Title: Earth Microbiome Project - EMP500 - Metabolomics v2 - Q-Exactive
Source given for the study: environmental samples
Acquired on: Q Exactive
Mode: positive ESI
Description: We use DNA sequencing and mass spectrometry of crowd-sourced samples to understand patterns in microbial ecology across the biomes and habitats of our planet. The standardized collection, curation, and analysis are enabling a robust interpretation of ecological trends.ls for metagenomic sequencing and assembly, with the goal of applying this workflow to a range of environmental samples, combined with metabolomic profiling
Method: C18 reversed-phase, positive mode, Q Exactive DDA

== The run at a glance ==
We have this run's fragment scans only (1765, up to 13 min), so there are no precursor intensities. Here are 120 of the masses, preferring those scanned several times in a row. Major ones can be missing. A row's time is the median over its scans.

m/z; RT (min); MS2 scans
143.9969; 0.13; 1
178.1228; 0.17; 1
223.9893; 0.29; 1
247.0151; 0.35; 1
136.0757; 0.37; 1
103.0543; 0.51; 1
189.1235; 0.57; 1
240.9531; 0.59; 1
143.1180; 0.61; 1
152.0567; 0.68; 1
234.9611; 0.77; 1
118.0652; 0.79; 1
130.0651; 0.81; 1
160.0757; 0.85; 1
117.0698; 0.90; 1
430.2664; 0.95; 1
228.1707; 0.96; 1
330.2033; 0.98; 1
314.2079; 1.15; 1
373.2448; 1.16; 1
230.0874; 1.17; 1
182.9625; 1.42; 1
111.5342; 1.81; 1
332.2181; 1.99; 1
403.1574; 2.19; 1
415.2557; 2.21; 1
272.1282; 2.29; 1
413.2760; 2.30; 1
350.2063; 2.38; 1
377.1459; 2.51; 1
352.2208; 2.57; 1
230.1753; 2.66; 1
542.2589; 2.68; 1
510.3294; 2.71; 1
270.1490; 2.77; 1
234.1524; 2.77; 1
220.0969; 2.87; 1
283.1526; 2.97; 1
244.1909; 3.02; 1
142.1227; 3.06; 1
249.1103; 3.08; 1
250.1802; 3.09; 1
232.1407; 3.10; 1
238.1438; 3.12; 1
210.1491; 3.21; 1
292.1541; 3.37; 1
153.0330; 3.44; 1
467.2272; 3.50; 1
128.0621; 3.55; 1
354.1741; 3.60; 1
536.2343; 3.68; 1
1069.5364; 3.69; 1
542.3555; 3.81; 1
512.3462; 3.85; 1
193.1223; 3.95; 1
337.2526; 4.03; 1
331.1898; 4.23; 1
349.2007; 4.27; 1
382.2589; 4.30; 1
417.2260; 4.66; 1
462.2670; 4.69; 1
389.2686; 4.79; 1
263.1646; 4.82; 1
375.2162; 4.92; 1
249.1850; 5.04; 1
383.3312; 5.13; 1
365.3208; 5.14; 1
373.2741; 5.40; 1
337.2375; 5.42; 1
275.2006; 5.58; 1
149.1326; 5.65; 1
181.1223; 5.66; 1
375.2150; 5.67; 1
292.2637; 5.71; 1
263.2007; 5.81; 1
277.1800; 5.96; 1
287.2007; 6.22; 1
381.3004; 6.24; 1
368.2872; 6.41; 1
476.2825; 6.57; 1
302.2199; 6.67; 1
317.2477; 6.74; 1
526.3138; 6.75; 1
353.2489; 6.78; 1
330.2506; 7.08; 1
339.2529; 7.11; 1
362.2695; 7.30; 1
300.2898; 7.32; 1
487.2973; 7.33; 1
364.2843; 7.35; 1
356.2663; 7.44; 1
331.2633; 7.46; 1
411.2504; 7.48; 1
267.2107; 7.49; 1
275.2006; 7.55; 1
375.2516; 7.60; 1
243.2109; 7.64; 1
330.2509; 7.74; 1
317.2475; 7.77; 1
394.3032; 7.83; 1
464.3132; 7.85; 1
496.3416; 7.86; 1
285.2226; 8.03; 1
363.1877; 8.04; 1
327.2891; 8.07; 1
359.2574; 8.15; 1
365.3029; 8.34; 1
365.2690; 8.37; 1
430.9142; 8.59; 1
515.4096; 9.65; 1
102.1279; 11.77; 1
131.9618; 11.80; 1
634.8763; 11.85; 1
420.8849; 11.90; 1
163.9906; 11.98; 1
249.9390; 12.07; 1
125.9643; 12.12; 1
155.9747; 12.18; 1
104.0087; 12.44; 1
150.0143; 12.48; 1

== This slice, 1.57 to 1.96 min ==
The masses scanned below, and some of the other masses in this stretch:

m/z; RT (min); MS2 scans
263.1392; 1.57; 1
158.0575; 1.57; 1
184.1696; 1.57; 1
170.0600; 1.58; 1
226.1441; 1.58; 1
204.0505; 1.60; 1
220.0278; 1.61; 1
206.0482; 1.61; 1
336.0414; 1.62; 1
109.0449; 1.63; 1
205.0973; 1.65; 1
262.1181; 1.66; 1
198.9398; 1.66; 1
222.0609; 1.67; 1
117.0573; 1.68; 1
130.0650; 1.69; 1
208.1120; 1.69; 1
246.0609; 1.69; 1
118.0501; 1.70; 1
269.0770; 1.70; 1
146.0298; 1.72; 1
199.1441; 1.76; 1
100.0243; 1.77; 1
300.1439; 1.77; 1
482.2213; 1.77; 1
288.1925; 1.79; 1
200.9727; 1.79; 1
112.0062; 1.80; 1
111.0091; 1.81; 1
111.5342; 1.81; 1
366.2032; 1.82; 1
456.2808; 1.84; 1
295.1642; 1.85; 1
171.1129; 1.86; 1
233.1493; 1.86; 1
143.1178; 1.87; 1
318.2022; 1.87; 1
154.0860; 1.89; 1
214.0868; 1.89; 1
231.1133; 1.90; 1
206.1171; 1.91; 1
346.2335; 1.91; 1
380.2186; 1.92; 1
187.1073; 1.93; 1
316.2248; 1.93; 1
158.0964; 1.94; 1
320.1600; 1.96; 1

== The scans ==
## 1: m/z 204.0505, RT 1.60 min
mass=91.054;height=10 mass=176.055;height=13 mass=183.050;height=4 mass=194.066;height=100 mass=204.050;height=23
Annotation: Mass differences fit CO to 176.055.

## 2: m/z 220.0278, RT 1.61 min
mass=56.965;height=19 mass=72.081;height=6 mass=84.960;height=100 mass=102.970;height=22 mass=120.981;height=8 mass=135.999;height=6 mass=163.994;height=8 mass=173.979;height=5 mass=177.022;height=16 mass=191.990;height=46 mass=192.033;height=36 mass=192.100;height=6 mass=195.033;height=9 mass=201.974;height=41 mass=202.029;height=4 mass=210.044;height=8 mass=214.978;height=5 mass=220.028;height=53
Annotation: Probably not a sample metabolite as such: calcium adduct ion, CaC9H10NO3+.

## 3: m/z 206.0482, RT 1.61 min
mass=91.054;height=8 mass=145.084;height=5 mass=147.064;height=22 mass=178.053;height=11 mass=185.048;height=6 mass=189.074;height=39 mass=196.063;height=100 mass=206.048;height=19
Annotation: Mass differences fit CO to 178.053. By mass alone: 91.054 C7H7+.

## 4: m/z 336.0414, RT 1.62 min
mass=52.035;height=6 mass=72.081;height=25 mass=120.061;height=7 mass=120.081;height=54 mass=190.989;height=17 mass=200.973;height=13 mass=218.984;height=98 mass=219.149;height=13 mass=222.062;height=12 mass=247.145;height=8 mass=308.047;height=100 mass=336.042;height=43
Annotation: Mass differences fit CO to 308.047. By mass alone: 120.081 C8H10N+, 72.081 C4H10N+. Possible markers: 120.081 (phenylalanine immonium). Tentative formulas, best first: C10H15N3O6PS+ 0.19.

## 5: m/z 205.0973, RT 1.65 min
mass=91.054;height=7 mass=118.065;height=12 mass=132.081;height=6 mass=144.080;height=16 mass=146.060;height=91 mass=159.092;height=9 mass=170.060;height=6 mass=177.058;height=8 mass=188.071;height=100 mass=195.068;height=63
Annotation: [M+H]+ of C11H12N2O2, probably Tryptophan, NC(Cc1c[nH]c2ccccc12)C(=O)O. Class: Indoles and derivatives.
Structure candidates for C11H12N2O2 [M+H]+, most likely first: Tryptophan, NC(Cc1c[nH]c2ccccc12)C(=O)O, p=0.81 | something else, p=0.19
Peak formulas, by exact mass: m/z 188.071 C11H10NO2+ loss of NH3 | m/z 170.060 C11H8NO+ loss of H2O + NH3 | m/z 159.092 C10H11N2+ tryptophan immonium | m/z 146.060 C9H8NO+ loss of C2H5NO | m/z 144.080 C10H10N+ loss of CH3NO2 | m/z 132.081 C9H10N+ from *Cc1c[nH]c2ccccc12 | m/z 118.065 C8H8N+ from *c1c[nH]c2ccccc12 | m/z 91.054 C7H7+ loss of C4H6N2O2

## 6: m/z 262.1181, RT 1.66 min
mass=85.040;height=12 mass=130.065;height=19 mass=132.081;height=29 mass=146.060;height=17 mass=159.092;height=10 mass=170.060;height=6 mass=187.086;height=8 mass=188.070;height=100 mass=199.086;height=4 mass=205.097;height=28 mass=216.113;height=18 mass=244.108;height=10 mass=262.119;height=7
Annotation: Tentatively Glycyl-tryptophan, NCC(=O)NC(Cc1c[nH]c2ccccc12)C(=O)O or a related isomer (C13H15N3O3, [M+H]+). Class: Carboxylic acids and derivatives.
Peak formulas, by exact mass: m/z 262.119 precursor | m/z 244.108 C13H14N3O2+ loss of H2O | m/z 216.113 C12H14N3O+ loss of CH2O2 | m/z 205.097 C11H13N2O2+ loss of C2H3NO | m/z 199.086 C12H11N2O+ loss of CH5NO2 | m/z 188.070 C11H10NO2+ loss of C2H6N2O | m/z 187.086 C11H11N2O+ loss of C2H5NO2 | m/z 170.060 C11H8NO+ loss of C2H8N2O2 | m/z 159.092 C10H11N2+ loss of C3H5NO3 | m/z 146.060 C9H8NO+ loss of C4H8N2O2 | m/z 132.081 C9H10N+ loss of C4H6N2O3 | m/z 130.065 C9H8N+ loss of C4H8N2O3 | m/z 85.040 C3H5N2O+ loss of C10H11NO2

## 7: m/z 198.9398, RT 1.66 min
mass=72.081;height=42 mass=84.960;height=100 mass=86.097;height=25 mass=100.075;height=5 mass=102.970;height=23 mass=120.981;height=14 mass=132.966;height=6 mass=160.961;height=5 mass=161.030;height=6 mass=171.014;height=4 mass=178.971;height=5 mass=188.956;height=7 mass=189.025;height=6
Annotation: Probably not a sample metabolite as such: calcium adduct ion, CaC2H2NO6Na+.

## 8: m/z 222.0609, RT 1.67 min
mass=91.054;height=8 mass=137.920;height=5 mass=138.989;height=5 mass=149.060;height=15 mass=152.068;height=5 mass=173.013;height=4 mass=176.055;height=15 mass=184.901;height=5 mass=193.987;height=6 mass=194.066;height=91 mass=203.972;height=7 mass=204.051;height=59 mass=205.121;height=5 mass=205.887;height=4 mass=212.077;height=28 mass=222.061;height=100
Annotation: Mass differences fit H2O to 204.051, CO to 194.066, CH2O2 to 176.055.

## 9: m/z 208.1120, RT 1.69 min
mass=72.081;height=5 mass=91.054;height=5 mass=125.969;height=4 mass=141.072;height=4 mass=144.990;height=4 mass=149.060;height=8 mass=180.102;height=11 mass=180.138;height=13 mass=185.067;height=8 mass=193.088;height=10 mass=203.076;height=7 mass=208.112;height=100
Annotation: The ion is C15H14N+. A better scan would help confirm this.

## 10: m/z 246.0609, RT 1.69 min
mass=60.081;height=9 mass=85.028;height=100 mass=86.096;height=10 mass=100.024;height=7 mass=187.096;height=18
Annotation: By mass alone: 85.028 C4H5O2+, 60.081 C3H10N+. Possible markers: 85.028 (the acylcarnitine marker). Tentative formulas, best first: C9H12NO7+ 0.85. Top candidate: [M+H]+ of C9H11NO7.

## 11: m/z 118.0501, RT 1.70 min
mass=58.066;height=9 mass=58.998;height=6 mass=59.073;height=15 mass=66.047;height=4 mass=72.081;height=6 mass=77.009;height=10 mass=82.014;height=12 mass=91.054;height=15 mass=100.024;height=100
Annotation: The ion is C4H8NO3+. Possibly formed in the source.

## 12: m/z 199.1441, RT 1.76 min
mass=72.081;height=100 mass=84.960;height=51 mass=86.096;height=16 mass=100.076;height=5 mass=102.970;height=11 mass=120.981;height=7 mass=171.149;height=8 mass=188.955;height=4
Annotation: The ion is C10H19N2O2+.
Structure candidates, most likely first: 3,6-Diisopropylpiperazine-2,5-dione, CC(C)C1NC(=O)C(C(C)C)NC1=O as [M+H]+, p=0.21 | Valylvaline, CC(C)C(N)C(=O)NC(C(=O)O)C(C)C as [M+H-H2O]+, p=0.06 | 3-propan-2-yl-6-propylpiperazine-2,5-dione, CCCC1NC(=O)C(C(C)C)NC1=O as [M+H]+, p=0.04 | something else, p=0.69
Peak formulas, by exact mass: m/z 171.149 C9H19N2O+ loss of CO | m/z 100.076 C5H10NO+ loss of C5H9NO | m/z 86.096 C5H12N+ loss of C5H7NO2 | m/z 72.081 C4H10N+ loss of C6H9NO2

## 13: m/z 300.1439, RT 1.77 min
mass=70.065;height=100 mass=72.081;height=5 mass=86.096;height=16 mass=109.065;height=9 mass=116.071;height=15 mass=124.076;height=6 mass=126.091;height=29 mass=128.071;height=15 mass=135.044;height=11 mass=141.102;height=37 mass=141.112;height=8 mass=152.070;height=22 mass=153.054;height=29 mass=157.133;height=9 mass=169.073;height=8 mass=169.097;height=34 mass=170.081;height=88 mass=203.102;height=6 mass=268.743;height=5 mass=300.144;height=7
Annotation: Ion formula probably C14H22NO6+. This ion alone may not settle the call.
Peak formulas, by exact mass: m/z 300.144 precursor | m/z 170.081 C8H12NO3+ loss of C6H10O3 | m/z 153.054 C8H9O3+ loss of C6H13NO3 | m/z 152.070 C8H10NO2+ loss of C6H12O4 | m/z 135.044 C8H7O2+ loss of C6H15NO4 | m/z 128.071 C6H10NO2+ loss of C8H12O4 | m/z 126.091 C7H12NO+ loss of C7H10O5 | m/z 124.076 C7H10NO+ loss of C7H12O5 | m/z 116.071 C5H10NO2+ loss of C9H12O4 | m/z 109.065 C7H9O+ loss of C7H13NO5 | m/z 86.096 C5H12N+ | m/z 72.081 C4H10N+ | m/z 70.065 C4H8N+

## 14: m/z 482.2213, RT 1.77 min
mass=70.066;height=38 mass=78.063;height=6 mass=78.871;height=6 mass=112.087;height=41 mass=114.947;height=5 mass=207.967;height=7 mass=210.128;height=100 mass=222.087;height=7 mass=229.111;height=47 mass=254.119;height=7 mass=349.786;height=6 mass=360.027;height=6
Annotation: By mass alone: 112.087 C5H10N3+, 70.066 C4H8N+. Possible markers: 70.066 (proline immonium).

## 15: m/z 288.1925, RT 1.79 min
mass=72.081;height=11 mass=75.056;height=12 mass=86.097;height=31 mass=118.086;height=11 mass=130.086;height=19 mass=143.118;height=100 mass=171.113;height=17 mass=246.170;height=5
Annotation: Ion C13H26N3O4+, likely [M+H]+ of C13H25N3O4; structure open.
Structure candidates for C13H25N3O4 [M+H]+, most likely first: Gly-Ile-Val, CCC(C)C(NC(=O)CN)C(=O)NC(C(=O)O)C(C)C, p=0.21 | Gly-Leu-Val, CC(C)CC(NC(=O)CN)C(=O)NC(C(=O)O)C(C)C, p=0.10 | something else, p=0.69
Peak formulas, by exact mass: m/z 246.170 C12H24NO4+ loss of CH2N2 | m/z 171.113 C8H15N2O2+ loss of C5H11NO2 | m/z 143.118 C7H15N2O+ loss of C6H11NO3 | m/z 130.086 C6H12NO2+ loss of C7H14N2O2 | m/z 118.086 C5H12NO2+ loss of C8H14N2O2 | m/z 86.097 C5H12N+ | m/z 75.056 C2H7N2O+ | m/z 72.081 C4H10N+

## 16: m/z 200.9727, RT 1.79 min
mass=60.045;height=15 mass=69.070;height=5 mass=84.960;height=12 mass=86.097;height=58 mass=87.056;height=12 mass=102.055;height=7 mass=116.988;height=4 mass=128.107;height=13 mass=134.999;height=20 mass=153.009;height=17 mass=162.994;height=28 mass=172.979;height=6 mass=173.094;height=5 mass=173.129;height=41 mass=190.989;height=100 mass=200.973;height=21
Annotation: Probably not a sample metabolite as such: calcium adduct ion, CaC8H3NO3+. A better scan would help confirm this.

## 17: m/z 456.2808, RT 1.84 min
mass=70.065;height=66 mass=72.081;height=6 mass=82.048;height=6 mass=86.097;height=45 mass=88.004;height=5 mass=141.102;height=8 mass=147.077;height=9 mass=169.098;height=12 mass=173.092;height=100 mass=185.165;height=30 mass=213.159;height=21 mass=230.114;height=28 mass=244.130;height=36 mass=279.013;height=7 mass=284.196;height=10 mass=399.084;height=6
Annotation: Ion formula probably C21H38N5O6+.
Peak formulas, by exact mass: m/z 230.114 C9H16N3O4+ | m/z 213.159 C11H21N2O2+ | m/z 185.165 C10H21N2O+ | m/z 173.092 C7H13N2O3+ | m/z 169.098 C8H13N2O2+ | m/z 147.077 C5H11N2O3+ | m/z 141.102 C7H13N2O+ | m/z 86.097 C5H12N+ | m/z 72.081 C4H10N+ | m/z 70.065 C4H8N+

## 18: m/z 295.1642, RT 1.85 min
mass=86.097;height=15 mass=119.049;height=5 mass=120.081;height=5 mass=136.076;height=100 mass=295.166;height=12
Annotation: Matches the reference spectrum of H-Tyr-Leu-OH. Formula C15H22N2O4, ion [M+H]+, structure c1cc(CC(N)C(=O)NC(CC(C)C)C(=O)O)ccc1O. The spectrum does not separate it from H-Tyr-Ile-OH (CCC(C)C(NC(=O)C(N)Cc1ccc(O)cc1)C(=O)O). Belongs to Carboxylic acids and derivatives.
Peak formulas, by exact mass: m/z 295.166 precursor | m/z 136.076 C8H10NO+ loss of C7H13NO3 | m/z 120.081 C8H10N+ loss of C7H13NO4 | m/z 119.049 C8H7O+ loss of C7H16N2O3 | m/z 86.097 C5H12N+

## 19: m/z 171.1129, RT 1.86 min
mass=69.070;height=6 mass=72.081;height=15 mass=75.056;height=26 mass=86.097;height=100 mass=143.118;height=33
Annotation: The ion is C8H15N2O2+. Class: Carboxylic acids and derivatives.
Peak formulas, by exact mass: m/z 143.118 C7H15N2O+ loss of CO | m/z 86.097 C5H12N+ loss of C3H3NO2 | m/z 75.056 C2H7N2O+ loss of C6H8O | m/z 72.081 C4H10N+ loss of C4H5NO2 | m/z 69.070 C5H9+ loss of C3H6N2O2

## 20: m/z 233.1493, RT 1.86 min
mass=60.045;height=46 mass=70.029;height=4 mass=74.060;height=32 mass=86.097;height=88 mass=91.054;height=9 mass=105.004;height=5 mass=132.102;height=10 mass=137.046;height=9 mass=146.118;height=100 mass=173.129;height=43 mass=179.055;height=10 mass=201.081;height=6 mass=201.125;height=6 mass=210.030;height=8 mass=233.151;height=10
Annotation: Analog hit: Ser-Ile | CCC(C)C(NC(=O)C(N)CO)C(=O)O | [M+H]+ | delta +14.0157 | +CH2. That gives C10H20N2O4 ([M+H]+). The scaffold is a hypothesis.
Peak formulas, by exact mass: m/z 233.151 precursor | m/z 173.129 C8H17N2O2+ loss of C2H4O2 | m/z 146.118 C7H16NO2+ loss of C3H5NO2 | m/z 132.102 C6H14NO2+ loss of C4H7NO2 | m/z 86.097 C5H12N+ loss of C5H9NO4 | m/z 74.060 C3H8NO+ loss of C7H13NO3 | m/z 60.045 C2H6NO+ loss of C8H15NO3

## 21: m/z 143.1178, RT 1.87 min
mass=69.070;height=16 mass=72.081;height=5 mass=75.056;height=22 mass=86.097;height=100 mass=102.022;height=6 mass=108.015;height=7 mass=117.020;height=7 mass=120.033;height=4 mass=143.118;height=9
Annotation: The ion is C7H15N2O+. Possibly formed in the source.
Peak formulas, by exact mass: m/z 143.118 precursor | m/z 86.097 C5H12N+ loss of C2H3NO | m/z 75.056 C2H7N2O+ loss of C5H8 | m/z 72.081 C4H10N+ loss of C3H5NO | m/z 69.070 C5H9+ loss of C2H6N2O

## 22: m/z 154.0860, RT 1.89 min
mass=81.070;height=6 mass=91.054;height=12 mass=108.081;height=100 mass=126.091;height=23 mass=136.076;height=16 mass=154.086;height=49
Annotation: The ion is C8H12NO2+.
Peak formulas, by exact mass: m/z 154.086 precursor | m/z 136.076 C8H10NO+ loss of H2O | m/z 126.091 C7H12NO+ loss of CO | m/z 108.081 C7H10N+ loss of CH2O2 | m/z 91.054 C7H7+ loss of CH5NO2 | m/z 81.070 C6H9+ loss of C2H3NO2

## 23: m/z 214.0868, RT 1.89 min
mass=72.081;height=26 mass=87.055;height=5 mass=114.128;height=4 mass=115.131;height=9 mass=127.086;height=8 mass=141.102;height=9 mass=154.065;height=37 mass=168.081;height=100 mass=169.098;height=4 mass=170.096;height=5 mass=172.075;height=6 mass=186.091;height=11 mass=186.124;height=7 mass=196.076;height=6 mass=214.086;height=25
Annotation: Ion C13H12NO2+, likely [M+H]+ of C13H11NO2; structure open.
Peak formulas, by exact mass: m/z 214.086 precursor | m/z 196.076 C13H10NO+ loss of H2O | m/z 186.091 C12H12NO+ loss of CO | m/z 172.075 C11H10NO+ loss of C2H2O | m/z 170.096 C12H12N+ loss of CO2 | m/z 168.081 C12H10N+ loss of CH2O2 | m/z 154.065 C11H8N+ loss of C2H4O2

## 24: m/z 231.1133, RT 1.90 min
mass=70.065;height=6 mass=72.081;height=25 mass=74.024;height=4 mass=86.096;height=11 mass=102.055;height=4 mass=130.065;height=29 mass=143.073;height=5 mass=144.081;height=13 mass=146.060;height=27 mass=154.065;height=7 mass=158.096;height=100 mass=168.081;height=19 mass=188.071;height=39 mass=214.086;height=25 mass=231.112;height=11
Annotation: Level 2: Tetrahydroharman-3-carboxylic acid | C13H14N2O2 | [M+H]+ | CC1NC(C(=O)O)Cc2c1[nH]c1ccccc21. Class: Harmala alkaloids.
Peak formulas, by exact mass: m/z 231.112 precursor | m/z 214.086 C13H12NO2+ loss of NH3 | m/z 188.071 C11H10NO2+ loss of C2H5N | m/z 168.081 C12H10N+ loss of CH5NO2 | m/z 158.096 C11H12N+ loss of C2H3NO2 | m/z 154.065 C11H8N+ loss of C2H7NO2 | m/z 146.060 C9H8NO+ loss of C4H7NO | m/z 144.081 C10H10N+ loss of C3H5NO2 | m/z 130.065 C9H8N+ indolylmethyl (quinolinium) | m/z 102.055 C4H8NO2+ loss of C9H7N | m/z 74.024 C2H4NO2+ loss of C11H11N

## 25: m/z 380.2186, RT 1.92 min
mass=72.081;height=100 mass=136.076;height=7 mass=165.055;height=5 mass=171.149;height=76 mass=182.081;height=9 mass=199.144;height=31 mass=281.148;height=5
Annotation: Likely Val-Val-Tyr, CC(C)C(N)C(=O)NC(C(=O)NC(Cc1ccc(O)cc1)C(=O)O)C(C)C or a close isomer (C19H29N3O5, [M+H]+). Class: Polypeptides.
Peak formulas, by exact mass: m/z 199.144 C10H19N2O2+ loss of C9H11NO3 | m/z 182.081 C9H12NO3+ loss of C10H18N2O2 | m/z 171.149 C9H19N2O+ | m/z 165.055 C9H9O3+ | m/z 136.076 C8H10NO+ | m/z 72.081 C4H10N+

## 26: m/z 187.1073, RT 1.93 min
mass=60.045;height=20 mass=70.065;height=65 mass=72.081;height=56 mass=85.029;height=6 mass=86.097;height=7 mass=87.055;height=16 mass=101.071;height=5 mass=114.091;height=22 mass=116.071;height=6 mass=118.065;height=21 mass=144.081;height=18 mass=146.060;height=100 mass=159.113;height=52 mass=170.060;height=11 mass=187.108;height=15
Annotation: The ion is C8H15N2O3+.
Structure candidates for C8H14N2O3 [M+H]+, most likely first: 3-(hydroxymethyl)-6-propan-2-ylpiperazine-2,5-dione, CC(C)C1NC(=O)C(CO)NC1=O, p=0.26 | something else, p=0.74
Peak formulas, by exact mass: m/z 187.108 precursor | m/z 159.113 C7H15N2O2+ loss of CO | m/z 116.071 C5H10NO2+ loss of C3H5NO | m/z 114.091 C6H12NO+ loss of C2H3NO2 | m/z 101.071 C4H9N2O+ loss of C4H6O2 | m/z 87.055 C3H7N2O+ loss of C5H8O2 | m/z 86.097 C5H12N+ loss of C3H3NO3 | m/z 85.029 C4H5O2+ loss of C4H10N2O | m/z 72.081 C4H10N+ loss of C4H5NO3 | m/z 70.065 C4H8N+ loss of C4H7NO3 | m/z 60.045 C2H6NO+ loss of C6H9NO2

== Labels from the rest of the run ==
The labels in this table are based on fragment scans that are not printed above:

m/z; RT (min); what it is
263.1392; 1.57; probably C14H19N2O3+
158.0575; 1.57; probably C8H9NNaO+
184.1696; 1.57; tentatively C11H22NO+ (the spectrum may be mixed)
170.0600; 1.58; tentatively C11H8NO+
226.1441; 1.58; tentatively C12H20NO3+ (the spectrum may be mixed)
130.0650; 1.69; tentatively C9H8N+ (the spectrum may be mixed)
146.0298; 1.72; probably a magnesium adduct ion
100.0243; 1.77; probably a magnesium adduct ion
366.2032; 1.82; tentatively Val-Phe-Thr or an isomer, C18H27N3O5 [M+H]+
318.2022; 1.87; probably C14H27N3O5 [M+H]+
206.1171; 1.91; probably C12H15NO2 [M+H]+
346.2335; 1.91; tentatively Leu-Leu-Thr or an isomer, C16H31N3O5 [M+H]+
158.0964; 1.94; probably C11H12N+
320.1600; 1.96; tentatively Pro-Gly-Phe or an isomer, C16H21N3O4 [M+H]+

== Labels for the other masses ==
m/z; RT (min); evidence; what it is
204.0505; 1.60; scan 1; not assigned
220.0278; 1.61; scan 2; probably a calcium adduct ion
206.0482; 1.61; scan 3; not assigned
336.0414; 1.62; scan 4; not assigned
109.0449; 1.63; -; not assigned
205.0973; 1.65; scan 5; likely Tryptophan, C11H12N2O2 [M+H]+
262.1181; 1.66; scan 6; tentatively Glycyl-tryptophan or an isomer, C13H15N3O3 [M+H]+
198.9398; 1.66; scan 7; probably a calcium adduct ion
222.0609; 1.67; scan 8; not assigned
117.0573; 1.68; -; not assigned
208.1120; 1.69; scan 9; probably C15H14N+
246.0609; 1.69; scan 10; not assigned
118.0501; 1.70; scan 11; probably C4H8NO3+
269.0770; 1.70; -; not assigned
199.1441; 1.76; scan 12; C10H19N2O2+
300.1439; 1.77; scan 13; tentatively C14H22NO6+
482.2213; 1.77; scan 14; not assigned
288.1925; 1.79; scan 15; probably C13H25N3O4 [M+H]+
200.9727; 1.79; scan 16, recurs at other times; probably a calcium adduct ion (perhaps background, or a peak's tail)
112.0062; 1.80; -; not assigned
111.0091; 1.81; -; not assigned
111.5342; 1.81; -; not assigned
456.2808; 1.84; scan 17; tentatively C21H38N5O6+
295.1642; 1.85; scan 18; putatively H-Tyr-Leu-OH or an isomer, C15H22N2O4 [M+H]+
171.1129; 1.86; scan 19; C8H15N2O2+
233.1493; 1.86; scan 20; probably C10H20N2O4 [M+H]+
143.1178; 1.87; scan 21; C7H15N2O+
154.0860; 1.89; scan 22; C8H12NO2+
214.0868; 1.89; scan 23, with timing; probably [M+H-NH3]+ of the molecule that gives 231.1133 (putatively Tetrahydroharman-3-carboxylic acid)
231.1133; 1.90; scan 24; putatively Tetrahydroharman-3-carboxylic acid, C13H14N2O2 [M+H]+
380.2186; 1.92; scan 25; likely Val-Val-Tyr or an isomer, C19H29N3O5 [M+H]+
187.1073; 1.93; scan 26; C8H15N2O3+
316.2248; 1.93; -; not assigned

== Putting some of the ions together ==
- At 1.90 min, 2 masses probably come from one molecule, putatively Tetrahydroharman-3-carboxylic acid (C13H14N2O2): 231.1133 [M+H]+ and 214.0868 [M+H-NH3]+.